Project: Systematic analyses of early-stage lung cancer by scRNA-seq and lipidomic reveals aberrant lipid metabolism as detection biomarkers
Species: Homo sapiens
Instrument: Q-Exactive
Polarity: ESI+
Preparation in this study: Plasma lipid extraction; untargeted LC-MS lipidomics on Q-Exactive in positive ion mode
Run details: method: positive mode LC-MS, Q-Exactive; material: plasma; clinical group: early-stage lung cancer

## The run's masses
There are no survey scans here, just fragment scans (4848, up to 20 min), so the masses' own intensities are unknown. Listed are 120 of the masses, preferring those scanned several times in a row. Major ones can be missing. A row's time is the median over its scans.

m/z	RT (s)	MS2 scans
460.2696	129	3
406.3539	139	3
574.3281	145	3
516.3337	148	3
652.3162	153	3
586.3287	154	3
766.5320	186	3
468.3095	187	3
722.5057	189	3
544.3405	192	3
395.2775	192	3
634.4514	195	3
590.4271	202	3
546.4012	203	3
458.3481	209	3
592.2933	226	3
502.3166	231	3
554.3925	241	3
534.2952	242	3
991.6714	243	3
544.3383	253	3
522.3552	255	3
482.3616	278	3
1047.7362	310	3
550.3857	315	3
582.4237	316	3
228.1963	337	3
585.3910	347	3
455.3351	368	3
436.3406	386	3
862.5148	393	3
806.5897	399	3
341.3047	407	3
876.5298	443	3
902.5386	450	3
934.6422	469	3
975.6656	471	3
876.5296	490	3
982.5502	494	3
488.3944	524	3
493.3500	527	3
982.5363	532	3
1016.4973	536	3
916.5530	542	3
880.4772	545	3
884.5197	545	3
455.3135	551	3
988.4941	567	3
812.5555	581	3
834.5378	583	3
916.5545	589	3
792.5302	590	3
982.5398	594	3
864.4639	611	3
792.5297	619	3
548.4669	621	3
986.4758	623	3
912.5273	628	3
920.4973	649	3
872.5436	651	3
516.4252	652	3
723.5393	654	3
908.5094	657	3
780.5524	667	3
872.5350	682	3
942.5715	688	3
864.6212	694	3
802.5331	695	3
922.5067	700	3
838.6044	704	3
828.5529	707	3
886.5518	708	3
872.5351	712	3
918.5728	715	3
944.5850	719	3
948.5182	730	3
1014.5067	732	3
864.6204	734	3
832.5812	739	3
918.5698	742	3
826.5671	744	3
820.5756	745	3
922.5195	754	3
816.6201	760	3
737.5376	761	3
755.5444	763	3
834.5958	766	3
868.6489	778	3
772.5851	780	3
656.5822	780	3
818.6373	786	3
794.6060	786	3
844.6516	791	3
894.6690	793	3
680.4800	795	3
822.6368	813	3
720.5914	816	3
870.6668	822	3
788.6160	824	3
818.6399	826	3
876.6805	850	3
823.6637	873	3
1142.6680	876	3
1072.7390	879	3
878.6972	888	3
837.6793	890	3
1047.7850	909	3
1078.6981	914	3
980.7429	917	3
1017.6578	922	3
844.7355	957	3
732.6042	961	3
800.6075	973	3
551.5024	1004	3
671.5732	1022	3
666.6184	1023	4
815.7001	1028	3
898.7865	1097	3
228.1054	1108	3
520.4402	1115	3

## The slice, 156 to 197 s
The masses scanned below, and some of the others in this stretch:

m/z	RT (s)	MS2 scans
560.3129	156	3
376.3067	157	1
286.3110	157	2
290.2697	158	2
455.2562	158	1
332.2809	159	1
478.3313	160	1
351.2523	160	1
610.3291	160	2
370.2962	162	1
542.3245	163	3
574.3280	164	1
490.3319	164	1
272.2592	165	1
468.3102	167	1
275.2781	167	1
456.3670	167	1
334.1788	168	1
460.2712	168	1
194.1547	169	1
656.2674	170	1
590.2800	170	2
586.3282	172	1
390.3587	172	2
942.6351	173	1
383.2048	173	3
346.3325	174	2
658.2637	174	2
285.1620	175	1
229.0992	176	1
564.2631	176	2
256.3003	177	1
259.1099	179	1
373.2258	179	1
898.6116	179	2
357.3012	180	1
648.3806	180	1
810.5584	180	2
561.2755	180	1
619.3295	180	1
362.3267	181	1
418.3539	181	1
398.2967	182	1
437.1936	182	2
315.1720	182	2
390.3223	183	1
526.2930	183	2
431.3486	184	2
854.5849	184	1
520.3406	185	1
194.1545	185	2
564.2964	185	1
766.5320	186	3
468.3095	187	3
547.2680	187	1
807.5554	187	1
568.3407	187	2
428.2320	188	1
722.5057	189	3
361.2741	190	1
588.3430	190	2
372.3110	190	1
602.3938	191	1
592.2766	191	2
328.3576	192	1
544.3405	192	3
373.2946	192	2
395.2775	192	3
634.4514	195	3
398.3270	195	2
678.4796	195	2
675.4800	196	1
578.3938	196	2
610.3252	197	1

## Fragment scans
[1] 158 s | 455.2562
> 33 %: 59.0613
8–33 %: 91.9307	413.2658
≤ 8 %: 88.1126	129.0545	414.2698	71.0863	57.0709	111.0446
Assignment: Ion formula probably C22H41NaO6P+. This ion alone may not settle the call. Much of the strong signal is not assigned to this ion.

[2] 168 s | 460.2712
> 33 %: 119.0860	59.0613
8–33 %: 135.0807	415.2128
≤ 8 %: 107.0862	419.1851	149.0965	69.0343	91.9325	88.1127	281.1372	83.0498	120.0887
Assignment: Fragments with one fitting formula: 119.0860 C9H11+, 59.0613 C2H7N2+. Tentative formulas, best first: C27H34N5O2+ 0.12. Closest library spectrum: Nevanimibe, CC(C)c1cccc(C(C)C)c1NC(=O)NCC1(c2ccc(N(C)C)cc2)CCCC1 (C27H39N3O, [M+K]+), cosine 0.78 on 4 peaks; too weak to name it.

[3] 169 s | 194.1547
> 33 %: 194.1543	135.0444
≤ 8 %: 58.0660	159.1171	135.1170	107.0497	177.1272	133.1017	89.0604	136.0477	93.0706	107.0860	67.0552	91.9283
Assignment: C12H20NO+; most likely C12H19NO as [M+H]+. No structure assigned.

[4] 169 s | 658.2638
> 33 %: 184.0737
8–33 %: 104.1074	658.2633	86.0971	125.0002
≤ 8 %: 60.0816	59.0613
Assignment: Fragments with one fitting formula: 104.1074 C5H14NO+, 86.0971 C5H12N+.

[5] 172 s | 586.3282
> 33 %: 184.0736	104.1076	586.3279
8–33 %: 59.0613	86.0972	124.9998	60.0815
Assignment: Fragments with one fitting formula: 104.1076 C5H14NO+, 86.0972 C5H12N+, 60.0815 C3H10N+, 59.0613 C2H7N2+. Tentative formulas, best first: C35H44N3O5+ 0.18.

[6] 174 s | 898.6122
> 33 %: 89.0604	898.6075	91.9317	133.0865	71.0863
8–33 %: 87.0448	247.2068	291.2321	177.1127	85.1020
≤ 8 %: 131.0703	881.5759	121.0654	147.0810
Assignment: [M+NH4]+ of C45H84O16; a weak lead is CCCCCCCCCc1ccc(OCCOCCOCCOCCOCCOCCOCCOCCOCCOCCOCCOCCOCCOCCOCCO)cc1 or something close to it. Likely class: Phenol ethers.
Possible structures for C45H84O16 [M+NH4]+ (probability): CCCCCCCCCc1ccc(OCCOCCOCCOCCOCCOCCOCCOCCOCCOCCOCCOCCOCCOCCOCCO)cc1, p=38%; CCCCCCCCCc1ccccc1OCCOCCOCCOCCOCCOCCOCCOCCOCCOCCOCCOCCOCCOCCOCCO, p=6%; CCC(C)CCC(CC)c1ccc(OCCOCCOCCOCCOCCOCCOCCOCCOCCOCCOCCOCCOCCOCCOCCO)cc1, p=4%; CCCCCCC(C)(C)c1ccc(OCCOCCOCCOCCOCCOCCOCCOCCOCCOCCOCCOCCOCCOCCOCCO)cc1, p=4%; CCCCCC(C)(CC)c1ccc(OCCOCCOCCOCCOCCOCCOCCOCCOCCOCCOCCOCCOCCOCCOCCO)cc1, p=3%; none of these, p=45%
Peak assignments: 898.6075: C45H88NO16+ precursor; 291.2321: C19H31O2+; 247.2068: C17H27O+; 177.1127: C8H17O4+; 147.0810: C10H11O+; 133.0865: C6H13O3+; 131.0703: C6H11O3+; 121.0654: C8H9O+; 89.0604: C4H9O2+; 87.0448: C4H7O2+; 85.1020: C6H13+; 71.0863: C5H11+

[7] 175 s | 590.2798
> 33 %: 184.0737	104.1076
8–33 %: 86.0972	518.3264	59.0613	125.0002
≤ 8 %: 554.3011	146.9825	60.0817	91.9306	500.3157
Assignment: Tentative formulas, best first: C32H45KN3O3S+ 0.53. Top candidate: [M+K]+ of C32H45N3O3S. Assuming C32H45KN3O3S+: fragments: 500.3157 C32H42N3S+, 125.0002 C4H6KO2+, 104.1076 C5H14NO+, 86.0972 C5H12N+, 60.0817 C3H10N+, 59.0613 C2H7N2+.

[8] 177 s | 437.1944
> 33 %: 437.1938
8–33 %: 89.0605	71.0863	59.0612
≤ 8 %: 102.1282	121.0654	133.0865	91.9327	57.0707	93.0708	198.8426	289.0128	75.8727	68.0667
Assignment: Ion formula probably C24H30NaO6+. This scan alone may not settle the call.
Peak assignments: 437.1938: C24H30NaO6+ precursor; 121.0654: C8H9O+; 93.0708: C7H9+; 71.0863: C5H11+; 57.0707: C4H9+

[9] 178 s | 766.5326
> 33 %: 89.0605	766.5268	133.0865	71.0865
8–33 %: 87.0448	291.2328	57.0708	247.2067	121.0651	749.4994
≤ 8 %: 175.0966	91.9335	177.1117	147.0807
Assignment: Fragments with one fitting formula: 89.0605 C4H9O2+, 87.0448 C4H7O2+, 71.0865 C5H11+, 57.0708 C4H9+.

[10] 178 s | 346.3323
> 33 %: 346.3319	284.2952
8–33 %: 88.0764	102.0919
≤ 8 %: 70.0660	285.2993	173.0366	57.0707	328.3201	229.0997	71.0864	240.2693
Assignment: [M+H]+ of C20H43NO3; a weak lead is 2-[2-(2-hydroxyethoxy)ethyl-tetradecylamino]ethanol, CCCCCCCCCCCCCCN(CCO)CCOCCO or something close to it.
Peak assignments: 346.3319: C20H44NO3+ precursor; 328.3201: C20H42NO2+ loss of H2O; 284.2952: C18H38NO+ loss of C2H6O2; 240.2693: C16H34N+; 102.0919: C5H12NO+; 88.0764: C4H10NO+; 71.0864: C5H11+; 70.0660: C4H8N+; 57.0707: C4H9+

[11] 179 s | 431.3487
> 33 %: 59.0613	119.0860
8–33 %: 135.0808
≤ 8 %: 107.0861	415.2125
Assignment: Ion formula probably C23H47N2O5+. This ion alone may not settle the call.
Peak assignments: 135.0808: C9H11O+; 119.0860: C9H11+; 107.0861: C8H11+; 59.0613: C2H7N2+

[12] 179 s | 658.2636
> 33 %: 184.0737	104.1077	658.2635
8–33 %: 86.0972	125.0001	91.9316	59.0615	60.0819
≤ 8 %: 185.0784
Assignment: Fragments with one fitting formula: 104.1077 C5H14NO+, 86.0972 C5H12N+, 60.0819 C3H10N+, 59.0615 C2H7N2+.

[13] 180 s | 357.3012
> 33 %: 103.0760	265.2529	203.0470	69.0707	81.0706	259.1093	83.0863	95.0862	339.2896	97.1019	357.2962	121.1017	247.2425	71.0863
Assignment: C21H41O4+; most likely C21H40O4 as [M+H]+. No structure assigned. Likely class: Glycerolipids.
Peak assignments: 339.2896: C21H39O3+ loss of H2O; 265.2529: C18H33O+ loss of C3H8O3; 247.2425: C18H31+; 121.1017: C9H13+; 103.0760: C5H11O2+; 97.1019: C7H13+; 95.0862: C7H11+; 83.0863: C6H11+; 81.0706: C6H9+; 71.0863: C5H11+; 69.0707: C5H9+

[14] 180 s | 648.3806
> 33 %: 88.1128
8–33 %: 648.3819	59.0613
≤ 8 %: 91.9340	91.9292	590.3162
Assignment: Fragments with one fitting formula: 88.1128 C5H14N+, 59.0613 C2H7N2+.

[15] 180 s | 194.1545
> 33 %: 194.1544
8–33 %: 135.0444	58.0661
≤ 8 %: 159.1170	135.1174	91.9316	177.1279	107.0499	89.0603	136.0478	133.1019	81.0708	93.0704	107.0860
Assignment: C12H20NO+; most likely C12H19NO as [M+H]+. No structure assigned.

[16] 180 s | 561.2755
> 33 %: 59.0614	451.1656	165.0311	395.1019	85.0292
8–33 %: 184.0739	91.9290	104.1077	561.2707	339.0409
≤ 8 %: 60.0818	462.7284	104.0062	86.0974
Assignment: Fragments with one fitting formula: 104.1077 C5H14NO+, 86.0974 C5H12N+, 85.0292 C4H5O2+, 60.0818 C3H10N+, 59.0614 C2H7N2+.

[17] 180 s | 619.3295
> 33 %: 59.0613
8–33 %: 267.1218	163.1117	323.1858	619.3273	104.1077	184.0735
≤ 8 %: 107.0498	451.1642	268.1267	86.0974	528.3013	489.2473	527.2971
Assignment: Fragments with one fitting formula: 104.1077 C5H14NO+, 59.0613 C2H7N2+.

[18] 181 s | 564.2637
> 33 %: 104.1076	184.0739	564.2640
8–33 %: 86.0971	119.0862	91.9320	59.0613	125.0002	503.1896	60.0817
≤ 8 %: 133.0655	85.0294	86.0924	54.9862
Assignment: Fragments with one fitting formula: 119.0862 C9H11+, 104.1076 C5H14NO+, 86.0971 C5H12N+, 85.0294 C4H5O2+, 60.0817 C3H10N+, 59.0613 C2H7N2+.

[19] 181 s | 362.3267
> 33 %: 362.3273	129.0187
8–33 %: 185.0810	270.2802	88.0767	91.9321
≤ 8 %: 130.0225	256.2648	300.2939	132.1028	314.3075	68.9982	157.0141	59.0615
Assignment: Composition C20H44NO4+; not identified further.

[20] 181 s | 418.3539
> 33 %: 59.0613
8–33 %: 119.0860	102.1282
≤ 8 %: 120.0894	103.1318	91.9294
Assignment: Fragments with one fitting formula: 119.0860 C9H11+, 102.1282 C6H16N+, 59.0613 C2H7N2+. Tentative formulas, best first: C24H44N5O+ 0.20.

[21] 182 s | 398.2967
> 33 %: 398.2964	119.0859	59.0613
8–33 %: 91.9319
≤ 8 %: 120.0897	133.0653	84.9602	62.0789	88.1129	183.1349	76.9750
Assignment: Fragments with one fitting formula: 119.0859 C9H11+, 88.1129 C5H14N+, 59.0613 C2H7N2+.

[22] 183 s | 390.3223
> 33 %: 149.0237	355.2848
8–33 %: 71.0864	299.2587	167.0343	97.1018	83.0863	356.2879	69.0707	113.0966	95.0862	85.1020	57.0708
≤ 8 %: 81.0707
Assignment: C21H44NO5+; most likely C21H40O5 as [M+NH4]+. No structure assigned.
Peak assignments: 355.2848: C21H39O4+ loss of H2O + NH3; 299.2587: C18H35O3+ loss of C3H9NO2; 113.0966: C7H13O+; 97.1018: C7H13+; 95.0862: C7H11+; 85.1020: C6H13+; 83.0863: C6H11+; 81.0707: C6H9+; 71.0864: C5H11+; 69.0707: C5H9+; 57.0708: C4H9+

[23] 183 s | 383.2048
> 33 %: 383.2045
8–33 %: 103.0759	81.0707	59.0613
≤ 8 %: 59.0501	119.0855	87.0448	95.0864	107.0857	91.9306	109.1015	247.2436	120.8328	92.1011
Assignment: [M+Na]+ of C18H32O7; best candidate, uncertain: Tributyl citrate, CCCCOC(=O)CC(O)(CC(=O)OCCCC)C(=O)OCCCC. This spectrum alone may not be enough to confirm it.
Possible structures for C18H32O7 [M+Na]+ (probability): Tributyl citrate, CCCCOC(=O)CC(O)(CC(=O)OCCCC)C(=O)OCCCC, p=54%; none of these, p=46%
Peak assignments: 383.2045: C18H32NaO7+ precursor; 119.0855: C9H11+; 109.1015: C8H13+; 107.0857: C8H11+; 103.0759: C5H11O2+; 95.0864: C7H11+; 87.0448: C4H7O2+; 81.0707: C6H9+; 59.0501: C3H7O+

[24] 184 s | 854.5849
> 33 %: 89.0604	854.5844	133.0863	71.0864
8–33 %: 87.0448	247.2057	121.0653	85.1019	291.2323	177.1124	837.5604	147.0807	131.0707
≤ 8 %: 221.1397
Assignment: [M+NH4]+ of C43H80O15; a weak lead is CCCCCCCCCc1ccc(OCCOCCOCCOCCOCCOCCOCCOCCOCCOCCOCCOCCOCCOCCO)cc1 or something close to it.
Possible structures for C43H80O15 [M+NH4]+ (probability): CCCCCCCCCc1ccc(OCCOCCOCCOCCOCCOCCOCCOCCOCCOCCOCCOCCOCCOCCO)cc1, p=33%; CCC(C)CCC(CC)c1ccc(OCCOCCOCCOCCOCCOCCOCCOCCOCCOCCOCCOCCOCCOCCO)cc1, p=6%; CCCCCCC(C)(C)c1ccc(OCCOCCOCCOCCOCCOCCOCCOCCOCCOCCOCCOCCOCCOCCO)cc1, p=4%; none of these, p=57%
Peak assignments: 854.5844: C43H84NO15+ precursor; 837.5604: C43H81O15+ loss of NH3; 291.2323: C19H31O2+; 247.2057: C17H27O+; 221.1397: C10H21O5+; 177.1124: C8H17O4+; 147.0807: C10H11O+; 133.0863: C6H13O3+; 131.0707: C6H11O3+; 121.0653: C8H9O+; 89.0604: C4H9O2+; 87.0448: C4H7O2+; 85.1019: C6H13+; 71.0864: C5H11+

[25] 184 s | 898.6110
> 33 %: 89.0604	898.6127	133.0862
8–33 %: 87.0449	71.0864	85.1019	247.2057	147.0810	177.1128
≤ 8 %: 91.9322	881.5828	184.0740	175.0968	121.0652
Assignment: [M+NH4]+ of C45H84O16; a weak lead is CCCCCCCCCc1ccc(OCCOCCOCCOCCOCCOCCOCCOCCOCCOCCOCCOCCOCCOCCOCCO)cc1 or something close to it. Likely class: Phenol ethers.
Possible structures for C45H84O16 [M+NH4]+ (probability): CCCCCCCCCc1ccc(OCCOCCOCCOCCOCCOCCOCCOCCOCCOCCOCCOCCOCCOCCOCCO)cc1, p=38%; CCCCCCCCCc1ccccc1OCCOCCOCCOCCOCCOCCOCCOCCOCCOCCOCCOCCOCCOCCOCCO, p=6%; CCC(C)CCC(CC)c1ccc(OCCOCCOCCOCCOCCOCCOCCOCCOCCOCCOCCOCCOCCOCCOCCO)cc1, p=4%; CCCCCCC(C)(C)c1ccc(OCCOCCOCCOCCOCCOCCOCCOCCOCCOCCOCCOCCOCCOCCOCCO)cc1, p=4%; CCCCCC(C)(CC)c1ccc(OCCOCCOCCOCCOCCOCCOCCOCCOCCOCCOCCOCCOCCOCCOCCO)cc1, p=3%; none of these, p=45%
Peak assignments: 898.6127: C45H88NO16+ precursor; 881.5828: C45H85O16+ loss of NH3; 247.2057: C17H27O+; 177.1128: C8H17O4+; 175.0968: C8H15O4+; 147.0810: C10H11O+; 133.0862: C6H13O3+; 121.0652: C8H9O+; 89.0604: C4H9O2+; 87.0449: C4H7O2+; 85.1019: C6H13+; 71.0864: C5H11+

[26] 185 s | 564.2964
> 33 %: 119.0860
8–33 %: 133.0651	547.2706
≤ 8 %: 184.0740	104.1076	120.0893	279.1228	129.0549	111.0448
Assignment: Ion formula probably C33H42NO7+.
Peak assignments: 547.2706: C33H39O7+ loss of NH3; 279.1228: C15H19O5+; 133.0651: C9H9O+; 129.0549: C6H9O3+; 119.0860: C9H11+

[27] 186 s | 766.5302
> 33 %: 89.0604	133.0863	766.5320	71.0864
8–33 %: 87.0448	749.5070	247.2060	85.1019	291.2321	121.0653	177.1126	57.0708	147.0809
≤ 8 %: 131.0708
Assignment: [M+NH4]+ of C39H72O13; a weak lead is CCCCCCCCCc1ccc(OCCOCCOCCOCCOCCOCCOCCOCCOCCOCCOCCOCCO)cc1 or something close to it.
Possible structures for C39H72O13 [M+NH4]+ (probability): CCCCCCCCCc1ccc(OCCOCCOCCOCCOCCOCCOCCOCCOCCOCCOCCOCCO)cc1, p=33%; CCCCCCC(C)(C)c1ccc(OCCOCCOCCOCCOCCOCCOCCOCCOCCOCCOCCOCCO)cc1, p=4%; none of these, p=63%
Peak assignments: 766.5320: C39H76NO13+ precursor; 749.5070: C39H73O13+ loss of NH3; 291.2321: C19H31O2+; 247.2060: C17H27O+; 177.1126: C8H17O4+; 147.0809: C10H11O+; 133.0863: C6H13O3+; 131.0708: C6H11O3+; 121.0653: C8H9O+; 89.0604: C4H9O2+; 87.0448: C4H7O2+; 85.1019: C6H13+; 71.0864: C5H11+; 57.0708: C4H9+

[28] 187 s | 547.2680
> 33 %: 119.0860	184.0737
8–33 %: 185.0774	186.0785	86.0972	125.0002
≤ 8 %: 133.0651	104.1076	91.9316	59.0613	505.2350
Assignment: Fragments with one fitting formula: 119.0860 C9H11+, 104.1076 C5H14NO+, 86.0972 C5H12N+, 59.0613 C2H7N2+.

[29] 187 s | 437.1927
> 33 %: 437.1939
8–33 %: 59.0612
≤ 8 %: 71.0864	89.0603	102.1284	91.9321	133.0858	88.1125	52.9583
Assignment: Ion formula probably C24H30NaO6+. This scan alone may not settle the call.

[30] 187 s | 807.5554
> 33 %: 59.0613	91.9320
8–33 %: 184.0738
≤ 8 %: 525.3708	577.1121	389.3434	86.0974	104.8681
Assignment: Fragments with one fitting formula: 86.0974 C5H12N+, 59.0613 C2H7N2+.

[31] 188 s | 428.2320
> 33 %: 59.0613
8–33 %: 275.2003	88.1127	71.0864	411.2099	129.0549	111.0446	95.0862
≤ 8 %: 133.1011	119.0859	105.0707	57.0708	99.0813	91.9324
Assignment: Precursor loses NH3 to 411.2099. Fragments with one fitting formula: 119.0859 C9H11+, 105.0707 C8H9+, 95.0862 C7H11+, 88.1127 C5H14N+, 71.0864 C5H11+, 59.0613 C2H7N2+, 57.0708 C4H9+. Tentative formulas, best first: C27H30N3O2+ 0.31.

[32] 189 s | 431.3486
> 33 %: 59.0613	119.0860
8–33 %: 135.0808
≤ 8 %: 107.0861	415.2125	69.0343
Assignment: Tentative formulas, best first: C23H47N2O5+ 0.78. Top candidate: [M+H]+ of C23H46N2O5. Assuming C23H47N2O5+: fragments: 135.0808 C9H11O+, 119.0860 C9H11+, 107.0861 C8H11+, 59.0613 C2H7N2+.

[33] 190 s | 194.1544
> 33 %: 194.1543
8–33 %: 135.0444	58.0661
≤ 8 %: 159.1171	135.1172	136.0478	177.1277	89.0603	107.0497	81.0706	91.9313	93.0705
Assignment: C12H20NO+; most likely C12H19NO as [M+H]+. No structure assigned.

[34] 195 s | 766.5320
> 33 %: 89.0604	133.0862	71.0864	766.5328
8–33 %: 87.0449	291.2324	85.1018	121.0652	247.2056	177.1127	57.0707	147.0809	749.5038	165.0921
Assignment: [M+NH4]+ of C39H72O13; a weak lead is CCCCCCCCCc1ccc(OCCOCCOCCOCCOCCOCCOCCOCCOCCOCCOCCOCCO)cc1 or something close to it. Likely class: Phenol ethers.
Possible structures for C39H72O13 [M+NH4]+ (probability): CCCCCCCCCc1ccc(OCCOCCOCCOCCOCCOCCOCCOCCOCCOCCOCCOCCO)cc1, p=34%; CCCCCCC(C)(C)c1ccc(OCCOCCOCCOCCOCCOCCOCCOCCOCCOCCOCCOCCO)cc1, p=10%; CCC(C)CCC(CC)c1ccc(OCCOCCOCCOCCOCCOCCOCCOCCOCCOCCOCCOCCO)cc1, p=6%; CCCCC(CCCC)c1ccc(OCCOCCOCCOCCOCCOCCOCCOCCOCCOCCOCCOCCO)cc1, p=3%; none of these, p=47%
Peak assignments: 766.5328: C39H76NO13+ precursor; 749.5038: C39H73O13+ loss of NH3; 291.2324: C19H31O2+; 247.2056: C17H27O+; 177.1127: C8H17O4+; 165.0921: C10H13O2+; 147.0809: C10H11O+; 133.0862: C6H13O3+; 121.0652: C8H9O+; 89.0604: C4H9O2+; 87.0449: C4H7O2+; 85.1018: C6H13+; 71.0864: C5H11+; 57.0707: C4H9+

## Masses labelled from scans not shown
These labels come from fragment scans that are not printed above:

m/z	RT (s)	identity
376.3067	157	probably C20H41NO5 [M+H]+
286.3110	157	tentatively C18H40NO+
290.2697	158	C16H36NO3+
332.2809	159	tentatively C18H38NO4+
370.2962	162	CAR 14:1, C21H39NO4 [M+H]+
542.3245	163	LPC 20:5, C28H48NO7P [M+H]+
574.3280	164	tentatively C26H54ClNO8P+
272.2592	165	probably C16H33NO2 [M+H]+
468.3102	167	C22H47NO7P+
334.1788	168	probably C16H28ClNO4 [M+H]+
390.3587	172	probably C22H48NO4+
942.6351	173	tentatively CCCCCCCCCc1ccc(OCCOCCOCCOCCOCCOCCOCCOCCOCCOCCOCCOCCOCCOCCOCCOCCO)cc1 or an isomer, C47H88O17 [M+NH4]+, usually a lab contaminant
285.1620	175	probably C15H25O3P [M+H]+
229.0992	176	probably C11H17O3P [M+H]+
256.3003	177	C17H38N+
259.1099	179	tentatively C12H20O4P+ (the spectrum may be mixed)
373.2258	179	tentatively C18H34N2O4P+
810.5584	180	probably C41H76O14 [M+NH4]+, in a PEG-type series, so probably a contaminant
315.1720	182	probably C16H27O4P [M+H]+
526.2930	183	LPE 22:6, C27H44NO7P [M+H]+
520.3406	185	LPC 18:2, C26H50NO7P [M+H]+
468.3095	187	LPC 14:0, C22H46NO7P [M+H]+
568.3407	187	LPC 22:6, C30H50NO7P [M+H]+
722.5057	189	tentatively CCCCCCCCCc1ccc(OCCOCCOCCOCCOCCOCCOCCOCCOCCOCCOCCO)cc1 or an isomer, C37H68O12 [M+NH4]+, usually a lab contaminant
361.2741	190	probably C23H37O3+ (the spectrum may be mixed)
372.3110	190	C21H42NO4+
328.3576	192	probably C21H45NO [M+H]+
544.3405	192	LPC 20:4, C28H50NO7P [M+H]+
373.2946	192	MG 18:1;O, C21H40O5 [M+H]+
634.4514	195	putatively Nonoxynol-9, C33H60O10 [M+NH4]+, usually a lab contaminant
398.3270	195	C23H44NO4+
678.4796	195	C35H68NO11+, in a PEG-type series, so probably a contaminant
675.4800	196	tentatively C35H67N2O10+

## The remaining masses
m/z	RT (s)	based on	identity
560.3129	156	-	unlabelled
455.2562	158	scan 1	tentatively C22H41NaO6P+ (the spectrum may be mixed)
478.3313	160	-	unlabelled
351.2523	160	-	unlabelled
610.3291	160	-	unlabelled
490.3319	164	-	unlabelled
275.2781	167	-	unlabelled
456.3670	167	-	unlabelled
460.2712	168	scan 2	unlabelled
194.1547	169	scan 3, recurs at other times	probably C12H19NO [M+H]+ (perhaps background, or a peak's tail)
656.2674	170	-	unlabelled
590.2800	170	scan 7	unlabelled
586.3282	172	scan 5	unlabelled
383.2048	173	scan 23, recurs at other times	tentatively Tributyl citrate, C18H32O7 [M+Na]+, usually a lab contaminant (perhaps background, or a peak's tail)
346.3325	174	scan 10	tentatively 2-[2-(2-hydroxyethoxy)ethyl-tetradecylamino]ethanol or an isomer, C20H43NO3 [M+H]+, usually a lab contaminant
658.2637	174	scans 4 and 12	unlabelled
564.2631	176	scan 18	unlabelled
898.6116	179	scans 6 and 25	tentatively CCCCCCCCCc1ccc(OCCOCCOCCOCCOCCOCCOCCOCCOCCOCCOCCOCCOCCOCCOCCO)cc1 or an isomer, C45H84O16 [M+NH4]+, usually a lab contaminant
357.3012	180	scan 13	probably C21H40O4 [M+H]+
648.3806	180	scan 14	unlabelled
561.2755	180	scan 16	unlabelled
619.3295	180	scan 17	unlabelled
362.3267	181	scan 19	probably C20H44NO4+
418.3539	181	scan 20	unlabelled
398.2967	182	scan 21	unlabelled
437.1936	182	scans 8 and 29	tentatively C24H30NaO6+
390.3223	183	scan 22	probably C21H40O5 [M+NH4]+
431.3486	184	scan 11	tentatively C23H47N2O5+
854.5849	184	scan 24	tentatively CCCCCCCCCc1ccc(OCCOCCOCCOCCOCCOCCOCCOCCOCCOCCOCCOCCOCCOCCO)cc1 or an isomer, C43H80O15 [M+NH4]+, usually a lab contaminant
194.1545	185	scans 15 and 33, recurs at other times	probably C12H19NO [M+H]+ (perhaps background, or a peak's tail)
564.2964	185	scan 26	tentatively C33H42NO7+
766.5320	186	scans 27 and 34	tentatively CCCCCCCCCc1ccc(OCCOCCOCCOCCOCCOCCOCCOCCOCCOCCOCCOCCO)cc1 or an isomer, C39H72O13 [M+NH4]+, usually a lab contaminant
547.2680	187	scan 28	unlabelled
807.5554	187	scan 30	unlabelled
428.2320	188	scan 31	unlabelled
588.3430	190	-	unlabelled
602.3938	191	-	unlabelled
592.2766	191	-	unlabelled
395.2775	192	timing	probably [M+Na]+ of the molecule that gives 373.2946 (MG 18:1;O)
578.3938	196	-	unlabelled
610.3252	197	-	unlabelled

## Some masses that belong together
- At 192 s, 2 masses probably come from one molecule, MG 18:1;O (C21H40O5): 373.2946 [M+H]+ and 395.2775 [M+Na]+.